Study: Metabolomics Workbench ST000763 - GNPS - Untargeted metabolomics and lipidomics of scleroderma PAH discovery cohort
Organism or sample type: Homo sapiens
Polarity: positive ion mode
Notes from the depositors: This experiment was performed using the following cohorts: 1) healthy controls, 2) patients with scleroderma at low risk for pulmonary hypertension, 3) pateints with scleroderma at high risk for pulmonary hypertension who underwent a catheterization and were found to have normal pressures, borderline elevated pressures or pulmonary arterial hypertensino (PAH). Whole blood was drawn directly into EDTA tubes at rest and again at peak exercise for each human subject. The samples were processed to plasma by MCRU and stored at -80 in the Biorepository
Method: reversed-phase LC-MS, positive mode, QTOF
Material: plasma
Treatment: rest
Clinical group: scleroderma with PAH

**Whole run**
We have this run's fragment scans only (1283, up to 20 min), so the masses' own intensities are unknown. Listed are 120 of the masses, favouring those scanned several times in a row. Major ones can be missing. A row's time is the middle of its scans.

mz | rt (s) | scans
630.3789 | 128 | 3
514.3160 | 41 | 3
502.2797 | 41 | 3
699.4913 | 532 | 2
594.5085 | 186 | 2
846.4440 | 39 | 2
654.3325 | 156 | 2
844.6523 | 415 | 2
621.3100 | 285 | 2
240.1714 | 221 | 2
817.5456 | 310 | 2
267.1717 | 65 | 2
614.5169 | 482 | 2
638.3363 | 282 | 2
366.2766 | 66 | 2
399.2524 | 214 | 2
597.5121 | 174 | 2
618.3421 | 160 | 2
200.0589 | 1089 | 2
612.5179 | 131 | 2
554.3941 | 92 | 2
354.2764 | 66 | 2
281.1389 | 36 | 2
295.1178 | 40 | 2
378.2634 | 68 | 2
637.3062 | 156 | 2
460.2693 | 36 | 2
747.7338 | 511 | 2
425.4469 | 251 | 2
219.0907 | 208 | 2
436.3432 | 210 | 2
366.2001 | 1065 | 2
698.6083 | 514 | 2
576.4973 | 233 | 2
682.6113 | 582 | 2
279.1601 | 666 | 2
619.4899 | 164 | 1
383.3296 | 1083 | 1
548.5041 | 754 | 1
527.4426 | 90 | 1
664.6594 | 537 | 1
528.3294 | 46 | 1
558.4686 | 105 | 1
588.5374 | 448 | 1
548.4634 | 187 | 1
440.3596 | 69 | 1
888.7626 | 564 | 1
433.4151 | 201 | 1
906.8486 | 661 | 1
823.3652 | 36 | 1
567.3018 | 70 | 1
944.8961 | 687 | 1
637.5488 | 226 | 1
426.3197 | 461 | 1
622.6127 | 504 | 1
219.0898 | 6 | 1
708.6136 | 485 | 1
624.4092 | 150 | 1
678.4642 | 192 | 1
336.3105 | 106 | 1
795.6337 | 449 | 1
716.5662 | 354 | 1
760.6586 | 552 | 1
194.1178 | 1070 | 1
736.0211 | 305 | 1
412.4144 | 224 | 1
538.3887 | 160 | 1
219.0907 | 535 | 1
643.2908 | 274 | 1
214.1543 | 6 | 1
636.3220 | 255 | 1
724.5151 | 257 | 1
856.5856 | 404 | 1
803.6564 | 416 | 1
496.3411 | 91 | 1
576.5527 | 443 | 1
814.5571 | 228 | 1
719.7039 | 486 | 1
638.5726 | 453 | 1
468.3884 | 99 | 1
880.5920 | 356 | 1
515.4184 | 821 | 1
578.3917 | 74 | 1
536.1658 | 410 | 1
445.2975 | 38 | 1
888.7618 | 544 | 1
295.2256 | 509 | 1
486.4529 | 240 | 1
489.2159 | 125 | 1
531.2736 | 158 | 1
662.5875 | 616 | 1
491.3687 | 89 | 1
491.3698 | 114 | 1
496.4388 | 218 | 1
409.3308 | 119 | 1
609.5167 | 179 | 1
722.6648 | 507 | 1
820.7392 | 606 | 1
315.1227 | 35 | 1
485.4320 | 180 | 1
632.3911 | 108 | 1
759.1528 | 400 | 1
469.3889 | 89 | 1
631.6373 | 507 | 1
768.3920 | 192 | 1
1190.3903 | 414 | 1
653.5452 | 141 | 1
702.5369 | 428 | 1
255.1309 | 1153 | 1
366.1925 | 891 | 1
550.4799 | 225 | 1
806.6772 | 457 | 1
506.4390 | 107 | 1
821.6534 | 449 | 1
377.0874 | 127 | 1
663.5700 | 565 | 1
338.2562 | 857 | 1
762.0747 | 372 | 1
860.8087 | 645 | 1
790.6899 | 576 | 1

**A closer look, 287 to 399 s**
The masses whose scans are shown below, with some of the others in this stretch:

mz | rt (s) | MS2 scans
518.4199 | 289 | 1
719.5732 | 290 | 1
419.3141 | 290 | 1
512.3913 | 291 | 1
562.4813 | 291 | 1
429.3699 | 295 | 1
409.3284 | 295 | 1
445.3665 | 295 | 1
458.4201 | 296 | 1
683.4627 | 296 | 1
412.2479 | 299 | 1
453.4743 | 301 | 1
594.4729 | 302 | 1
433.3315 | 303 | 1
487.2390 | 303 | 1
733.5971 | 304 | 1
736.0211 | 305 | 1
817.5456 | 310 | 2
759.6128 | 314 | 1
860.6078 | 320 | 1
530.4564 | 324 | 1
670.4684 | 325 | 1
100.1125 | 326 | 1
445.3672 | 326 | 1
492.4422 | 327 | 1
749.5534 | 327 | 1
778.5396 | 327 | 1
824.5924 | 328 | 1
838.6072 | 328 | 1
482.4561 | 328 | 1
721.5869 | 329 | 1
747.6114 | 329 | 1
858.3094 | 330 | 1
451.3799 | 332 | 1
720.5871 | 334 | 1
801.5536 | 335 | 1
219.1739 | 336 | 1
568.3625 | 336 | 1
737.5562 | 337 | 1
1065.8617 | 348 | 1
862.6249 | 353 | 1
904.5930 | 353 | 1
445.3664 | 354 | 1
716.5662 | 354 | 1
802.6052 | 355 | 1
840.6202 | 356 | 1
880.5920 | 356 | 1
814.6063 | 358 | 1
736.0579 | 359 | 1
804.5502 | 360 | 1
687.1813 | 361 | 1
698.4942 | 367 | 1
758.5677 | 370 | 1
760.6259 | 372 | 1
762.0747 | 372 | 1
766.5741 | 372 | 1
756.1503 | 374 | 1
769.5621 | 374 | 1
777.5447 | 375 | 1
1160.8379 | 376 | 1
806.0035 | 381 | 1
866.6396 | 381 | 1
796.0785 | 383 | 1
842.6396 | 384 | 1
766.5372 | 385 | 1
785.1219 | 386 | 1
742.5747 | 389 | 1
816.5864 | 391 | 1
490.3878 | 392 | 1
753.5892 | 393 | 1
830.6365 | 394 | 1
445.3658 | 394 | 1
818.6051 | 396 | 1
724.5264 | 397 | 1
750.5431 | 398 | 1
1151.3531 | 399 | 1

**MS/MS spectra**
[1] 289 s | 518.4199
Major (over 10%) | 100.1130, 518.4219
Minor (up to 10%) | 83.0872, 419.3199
By mass alone: 100.1130 C6H14N+. Candidate ion formulas, none certain: C32H56NO4+, score 0.44.

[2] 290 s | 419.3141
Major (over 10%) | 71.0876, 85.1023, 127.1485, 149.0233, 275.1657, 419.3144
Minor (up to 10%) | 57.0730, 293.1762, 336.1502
[M+H]+ of C26H42O4; probably Diisononyl phthalate, CC(C)CCCCCCOC(=O)c1ccccc1C(=O)OCCCCCCC(C)C or a near isomer. Confidence 0.76. Likely class: Benzene and substituted derivatives.
Peak formulas, by exact mass: 419.3144 = precursor | 293.1762 = C17H25O4+ | 275.1657 = C17H23O3+ | 149.0233 = C8H5O3+ | 127.1485 = C9H19+ | 85.1023 = C6H13+

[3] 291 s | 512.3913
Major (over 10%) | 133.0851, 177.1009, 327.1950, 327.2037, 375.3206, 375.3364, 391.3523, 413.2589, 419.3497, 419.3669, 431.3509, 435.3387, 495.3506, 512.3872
The ion is C29H54NO6+. A better scan would help confirm this.

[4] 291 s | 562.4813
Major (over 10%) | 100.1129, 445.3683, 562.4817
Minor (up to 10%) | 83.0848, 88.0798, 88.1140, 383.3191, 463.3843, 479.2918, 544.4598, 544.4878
Candidate ion formulas, none certain: C35H64NO4+, score 0.52. Under C35H64NO4+: fragments: 445.3683 C29H49O3+, 383.3191 C23H43O4+, 83.0848 C6H11+.

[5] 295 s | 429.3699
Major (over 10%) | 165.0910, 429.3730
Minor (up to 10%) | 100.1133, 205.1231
Ion C29H49O2+, likely [M+H]+ of C29H48O2; structure open. Confidence 0.83. Likely class: Prenol lipids.
Peak formulas, by exact mass: 429.3730 = precursor | 205.1231 = C13H17O2+ | 165.0910 = C10H13O2+
Chance of each structure for C29H48O2 [M+H]+: Cc1c(C)c2c(c(C)c1O)CCC(C)(C=CCC(C)CCCC(C)CCCC(C)C)O2 0.19 | Cc1c(C)c2c(c(C)c1O)CCC(C)(CCCC(C)CCCC(C)CCC1CC1C)O2 0.05 | C=C(C)C(CCC(C)CCCC(C)C)CCC1(C)CCc2c(C)c(O)c(C)c(C)c2O1 0.04 | CCCCCCCCCCCCCC=CCC1(C)CCc2c(C)c(O)c(C)c(C)c2O1 0.03 | not listed 0.69

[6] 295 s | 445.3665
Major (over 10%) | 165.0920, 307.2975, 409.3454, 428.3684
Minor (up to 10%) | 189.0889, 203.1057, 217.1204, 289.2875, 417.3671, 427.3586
Mass differences fit 2 H2O to 409.3454. Candidate ion formulas, none certain: C29H49O3+, score 0.93. Under C29H49O3+: peaks explained: 427.3586 C29H47O2+, 409.3454 C29H45O+, 289.2875 C21H37+, 203.1057 C13H15O2+, 165.0920 C10H13O2+.

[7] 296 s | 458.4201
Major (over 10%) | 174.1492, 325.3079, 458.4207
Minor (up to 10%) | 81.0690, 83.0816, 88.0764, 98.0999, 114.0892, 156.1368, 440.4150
Best ion formula, uncertain: C27H56NO4+. This spectrum alone may not be enough to confirm it.

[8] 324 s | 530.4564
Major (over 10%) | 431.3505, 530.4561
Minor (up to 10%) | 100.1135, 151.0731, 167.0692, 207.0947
The ion is C34H60NO3+. Confidence 0.97.
Peak formulas, by exact mass: 530.4561 = precursor | 431.3505 = C28H47O3+ (C6H13N lost)

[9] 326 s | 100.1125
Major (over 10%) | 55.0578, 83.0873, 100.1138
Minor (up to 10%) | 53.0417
The ion is C6H14N+.

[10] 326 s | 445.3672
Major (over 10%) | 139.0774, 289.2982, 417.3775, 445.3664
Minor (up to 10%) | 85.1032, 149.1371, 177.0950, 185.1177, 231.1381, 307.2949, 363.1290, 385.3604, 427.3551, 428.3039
The ion is C29H49O3+. A better scan would help confirm this.

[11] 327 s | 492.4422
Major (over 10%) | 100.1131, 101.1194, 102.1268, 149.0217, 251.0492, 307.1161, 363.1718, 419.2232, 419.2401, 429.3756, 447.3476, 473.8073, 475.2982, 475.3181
Best ion formula, uncertain: C31H58NO3+.

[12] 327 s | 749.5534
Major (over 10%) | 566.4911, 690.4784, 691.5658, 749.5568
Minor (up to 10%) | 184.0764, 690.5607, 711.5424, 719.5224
The ion is C41H79N2NaO6P+.

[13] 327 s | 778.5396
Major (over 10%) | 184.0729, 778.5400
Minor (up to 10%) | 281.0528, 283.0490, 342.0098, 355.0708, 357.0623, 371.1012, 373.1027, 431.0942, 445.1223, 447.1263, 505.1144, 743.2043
Ion C44H77NO8P+, likely [M+H]+ of C44H76NO8P; structure open. Confidence 0.92. Likely class: Glycerophospholipids.
Peak formulas, by exact mass: 778.5400 = precursor | 184.0729 = C5H15NO4P+

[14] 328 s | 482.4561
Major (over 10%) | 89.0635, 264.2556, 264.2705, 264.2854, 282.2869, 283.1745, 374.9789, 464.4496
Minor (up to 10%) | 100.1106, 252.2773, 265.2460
Tentatively the lipid Cer 30:1;O2 (C30H59NO3, [M+H]+). A better scan would help confirm this. Confidence 0.60.
Peak formulas, by exact mass: 464.4496 = C30H58NO2+ (H2O lost) | 264.2705 = C18H34N+

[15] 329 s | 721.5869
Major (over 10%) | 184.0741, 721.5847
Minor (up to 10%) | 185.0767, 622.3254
Ion C39H82N2O7P+, likely [M+H]+ of C39H81N2O7P; structure open. Confidence 0.74.
Peak formulas, by exact mass: 721.5847 = precursor | 184.0741 = C5H15NO4P+

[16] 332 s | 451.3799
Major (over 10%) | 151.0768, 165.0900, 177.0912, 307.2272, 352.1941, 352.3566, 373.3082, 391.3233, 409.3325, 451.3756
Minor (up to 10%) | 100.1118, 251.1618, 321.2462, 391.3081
Best ion formula, uncertain: C28H51O4+. A better scan would help confirm this.

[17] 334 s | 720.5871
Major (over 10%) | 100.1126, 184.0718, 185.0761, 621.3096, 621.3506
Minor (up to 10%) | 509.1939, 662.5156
ether phosphatidylcholine; PC O-32:0; C40H82NO7P; [M+H]+.
Peak formulas, by exact mass: 662.5156 = C36H73NO7P+ (C4H10 lost) | 100.1126 = C6H14N+

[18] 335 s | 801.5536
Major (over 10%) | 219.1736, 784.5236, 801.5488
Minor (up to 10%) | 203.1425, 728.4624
Tentatively Irganox 3114, CC(C)(C)c1cc(Cn2c(=O)n(Cc3cc(C(C)(C)C)c(O)c(C(C)(C)C)c3)c(=O)n(Cc3cc(C(C)(C)C)c(O)c(C(C)(C)C)c3)c2=O)cc(C(C)(C)C)c1O (C48H69N3O6, [M+NH4]+). Confidence 0.66.
Peak formulas, by exact mass: 801.5488 = precursor | 784.5236 = C48H70N3O6+ (NH3 lost) | 728.4624 = C44H62N3O6+ (C4H11N lost) | 203.1425 = C14H19O+
Chance of each structure for C48H69N3O6 [M+NH4]+: Irganox 3114, CC(C)(C)c1cc(Cn2c(=O)n(Cc3cc(C(C)(C)C)c(O)c(C(C)(C)C)c3)c(=O)n(Cc3cc(C(C)(C)C)c(O)c(C(C)(C)C)c3)c2=O)cc(C(C)(C)C)c1O 0.66 | not listed 0.34

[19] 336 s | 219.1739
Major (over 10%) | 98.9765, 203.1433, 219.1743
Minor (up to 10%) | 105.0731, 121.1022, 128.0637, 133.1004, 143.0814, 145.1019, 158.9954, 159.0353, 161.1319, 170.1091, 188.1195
The ion is C15H23O+.

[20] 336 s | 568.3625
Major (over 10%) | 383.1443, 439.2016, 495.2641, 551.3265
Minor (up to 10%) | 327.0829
Candidate ion formulas, none certain: C34H50NO6+, score 0.24.

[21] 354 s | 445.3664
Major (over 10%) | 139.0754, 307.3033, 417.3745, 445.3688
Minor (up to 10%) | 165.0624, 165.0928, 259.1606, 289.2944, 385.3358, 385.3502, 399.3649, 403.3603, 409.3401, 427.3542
The ion is C29H49O3+. A better scan would help confirm this.

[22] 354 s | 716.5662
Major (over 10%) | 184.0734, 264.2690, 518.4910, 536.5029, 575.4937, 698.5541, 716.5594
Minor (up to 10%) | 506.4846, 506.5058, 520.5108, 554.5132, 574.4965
C40H78NO9+ fits the precursor's mass; [M+H]+ of C40H77NO9. Structure not assigned.
Peak formulas, by exact mass: 698.5541 = C40H76NO8+ (H2O lost) | 575.4937 = C33H67O7+ | 554.5132 = C34H68NO4+ | 536.5029 = C34H66NO3+ | 520.5108 = C34H66NO2+ | 518.4910 = C34H64NO2+ | 264.2690 = C18H34N+

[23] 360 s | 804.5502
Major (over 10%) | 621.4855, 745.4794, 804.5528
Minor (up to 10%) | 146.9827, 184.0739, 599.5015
Ion C44H80NNaO8P+, likely [M+Na]+ of C44H80NO8P; structure open. Confidence 0.74.
Peak formulas, by exact mass: 804.5528 = precursor | 745.4794 = C41H71NaO8P+ (C3H9N lost) | 146.9827 = C2H5NaO4P+

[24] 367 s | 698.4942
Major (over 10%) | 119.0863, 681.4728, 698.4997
Best ion formula, uncertain: C42H68NO7+. Confidence 0.58.
Peak formulas, by exact mass: 698.4997 = precursor | 681.4728 = C42H65O7+ (NH3 lost) | 119.0863 = C9H11+
Chance of each structure for C42H64O7 [M+NH4]+: CCCCCCCCCCCCCCCCCC(=O)OCC(O)C1OC(c2ccc(C)c(C)c2)OC2COC(c3ccc(C)c(C)c3)OC21 0.14 | not listed 0.86

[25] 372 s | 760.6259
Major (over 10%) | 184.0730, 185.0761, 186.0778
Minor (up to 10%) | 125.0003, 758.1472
Tentatively the lipid SM 37:3;O2 (C42H81N2O6P, [M+NH4]+). The selected precursor is its M+2 isotope peak. Confidence 0.56.

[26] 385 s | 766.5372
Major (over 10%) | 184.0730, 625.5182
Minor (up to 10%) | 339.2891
The ion is C43H77NO8P+.

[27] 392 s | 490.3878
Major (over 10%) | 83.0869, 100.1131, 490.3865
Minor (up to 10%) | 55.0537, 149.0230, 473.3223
Ion C30H52NO4+, likely [M+H]+ of C30H51NO4; structure open. Confidence 0.79. Likely class: Steroids and steroid derivatives.
Peak formulas, by exact mass: 490.3865 = precursor | 149.0230 = C8H5O3+ | 100.1131 = C6H14N+ | 83.0869 = C6H11+ | 55.0537 = C4H7+

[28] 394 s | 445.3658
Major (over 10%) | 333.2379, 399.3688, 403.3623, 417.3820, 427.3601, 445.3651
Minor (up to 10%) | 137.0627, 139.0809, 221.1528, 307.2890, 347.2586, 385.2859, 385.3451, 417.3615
The ion is C29H49O3+. A better scan would help confirm this.

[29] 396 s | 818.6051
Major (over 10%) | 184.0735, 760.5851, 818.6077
Best ion formula, uncertain: C48H85NO7P+. A better scan would help confirm this.

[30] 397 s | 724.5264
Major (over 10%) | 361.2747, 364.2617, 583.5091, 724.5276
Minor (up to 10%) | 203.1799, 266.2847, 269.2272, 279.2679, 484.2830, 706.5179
Tentatively the lipid PE O-36:5 (C41H74NO7P, [M+H]+). Confidence 0.59.
Peak formulas, by exact mass: 724.5276 = precursor | 706.5179 = C41H73NO6P+ (H2O lost) | 583.5091 = C39H67O3+ | 484.2830 = C25H43NO6P+ | 361.2747 = C23H37O3+ | 279.2679 = C19H35O+ | 269.2272 = C20H29+ | 266.2847 = C18H36N+ | 203.1799 = C15H23+

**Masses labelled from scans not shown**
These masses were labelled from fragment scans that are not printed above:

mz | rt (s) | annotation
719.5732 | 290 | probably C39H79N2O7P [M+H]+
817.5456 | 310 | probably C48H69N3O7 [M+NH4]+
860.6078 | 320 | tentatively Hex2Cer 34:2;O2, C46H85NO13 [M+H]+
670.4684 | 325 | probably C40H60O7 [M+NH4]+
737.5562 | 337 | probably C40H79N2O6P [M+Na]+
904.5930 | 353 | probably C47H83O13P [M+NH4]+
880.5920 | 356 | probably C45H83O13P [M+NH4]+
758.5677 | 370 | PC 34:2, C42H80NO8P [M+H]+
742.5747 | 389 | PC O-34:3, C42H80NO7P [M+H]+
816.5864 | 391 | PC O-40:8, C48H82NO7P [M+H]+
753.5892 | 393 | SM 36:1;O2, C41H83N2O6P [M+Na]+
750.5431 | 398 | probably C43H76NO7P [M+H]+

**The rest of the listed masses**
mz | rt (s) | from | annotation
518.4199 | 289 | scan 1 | unknown
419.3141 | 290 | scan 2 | likely Diisononyl phthalate or an isomer, C26H42O4 [M+H]+, usually a lab contaminant
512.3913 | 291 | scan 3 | probably C29H54NO6+
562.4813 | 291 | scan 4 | unknown
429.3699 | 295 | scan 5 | probably C29H48O2 [M+H]+
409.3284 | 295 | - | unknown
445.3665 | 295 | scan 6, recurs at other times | unknown (perhaps background, or a peak's tail)
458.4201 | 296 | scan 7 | tentatively C27H56NO4+
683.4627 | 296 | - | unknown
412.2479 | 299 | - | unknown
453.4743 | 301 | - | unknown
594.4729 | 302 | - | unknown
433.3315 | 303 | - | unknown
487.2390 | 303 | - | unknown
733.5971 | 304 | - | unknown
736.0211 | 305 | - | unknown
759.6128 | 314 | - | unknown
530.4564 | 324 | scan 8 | C34H60NO3+
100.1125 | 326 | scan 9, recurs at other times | probably C6H14N+ (perhaps background, or a peak's tail)
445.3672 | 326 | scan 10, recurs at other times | probably C29H49O3+ (perhaps background, or a peak's tail)
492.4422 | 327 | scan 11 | tentatively C31H58NO3+
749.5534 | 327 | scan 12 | probably C41H79N2NaO6P+
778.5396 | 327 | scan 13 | probably C44H76NO8P [M+H]+
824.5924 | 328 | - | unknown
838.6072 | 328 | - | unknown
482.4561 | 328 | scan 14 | tentatively Cer 30:1;O2, C30H59NO3 [M+H]+
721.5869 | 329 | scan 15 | probably C39H81N2O7P [M+H]+
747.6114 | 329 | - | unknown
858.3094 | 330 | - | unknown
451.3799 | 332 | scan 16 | tentatively C28H51O4+
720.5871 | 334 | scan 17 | PC O-32:0, C40H82NO7P [M+H]+
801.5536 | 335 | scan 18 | tentatively Irganox 3114, C48H69N3O6 [M+NH4]+, usually a lab contaminant
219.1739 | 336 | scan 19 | probably C15H23O+
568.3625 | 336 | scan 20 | unknown
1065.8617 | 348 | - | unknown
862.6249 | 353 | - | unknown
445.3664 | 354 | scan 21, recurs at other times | probably C29H49O3+ (perhaps background, or a peak's tail)
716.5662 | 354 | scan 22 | probably C40H77NO9 [M+H]+
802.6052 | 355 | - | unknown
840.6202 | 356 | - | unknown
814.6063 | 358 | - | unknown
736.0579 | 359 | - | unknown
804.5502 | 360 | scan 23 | probably C44H80NO8P [M+Na]+
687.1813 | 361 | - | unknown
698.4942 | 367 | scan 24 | tentatively C42H68NO7+
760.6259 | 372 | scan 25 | perhaps an isotope peak of C42H85N3O6P+
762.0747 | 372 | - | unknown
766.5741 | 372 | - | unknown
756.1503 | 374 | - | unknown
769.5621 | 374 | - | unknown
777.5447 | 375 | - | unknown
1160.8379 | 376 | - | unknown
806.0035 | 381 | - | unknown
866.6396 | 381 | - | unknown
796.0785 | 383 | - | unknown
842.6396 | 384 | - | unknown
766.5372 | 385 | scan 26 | probably C43H77NO8P+
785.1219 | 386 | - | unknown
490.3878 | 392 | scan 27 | probably C30H51NO4 [M+H]+
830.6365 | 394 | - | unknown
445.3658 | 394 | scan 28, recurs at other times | probably C29H49O3+ (perhaps background, or a peak's tail)
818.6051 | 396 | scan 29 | tentatively C48H85NO7P+
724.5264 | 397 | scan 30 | tentatively PE O-36:5, C41H74NO7P [M+H]+
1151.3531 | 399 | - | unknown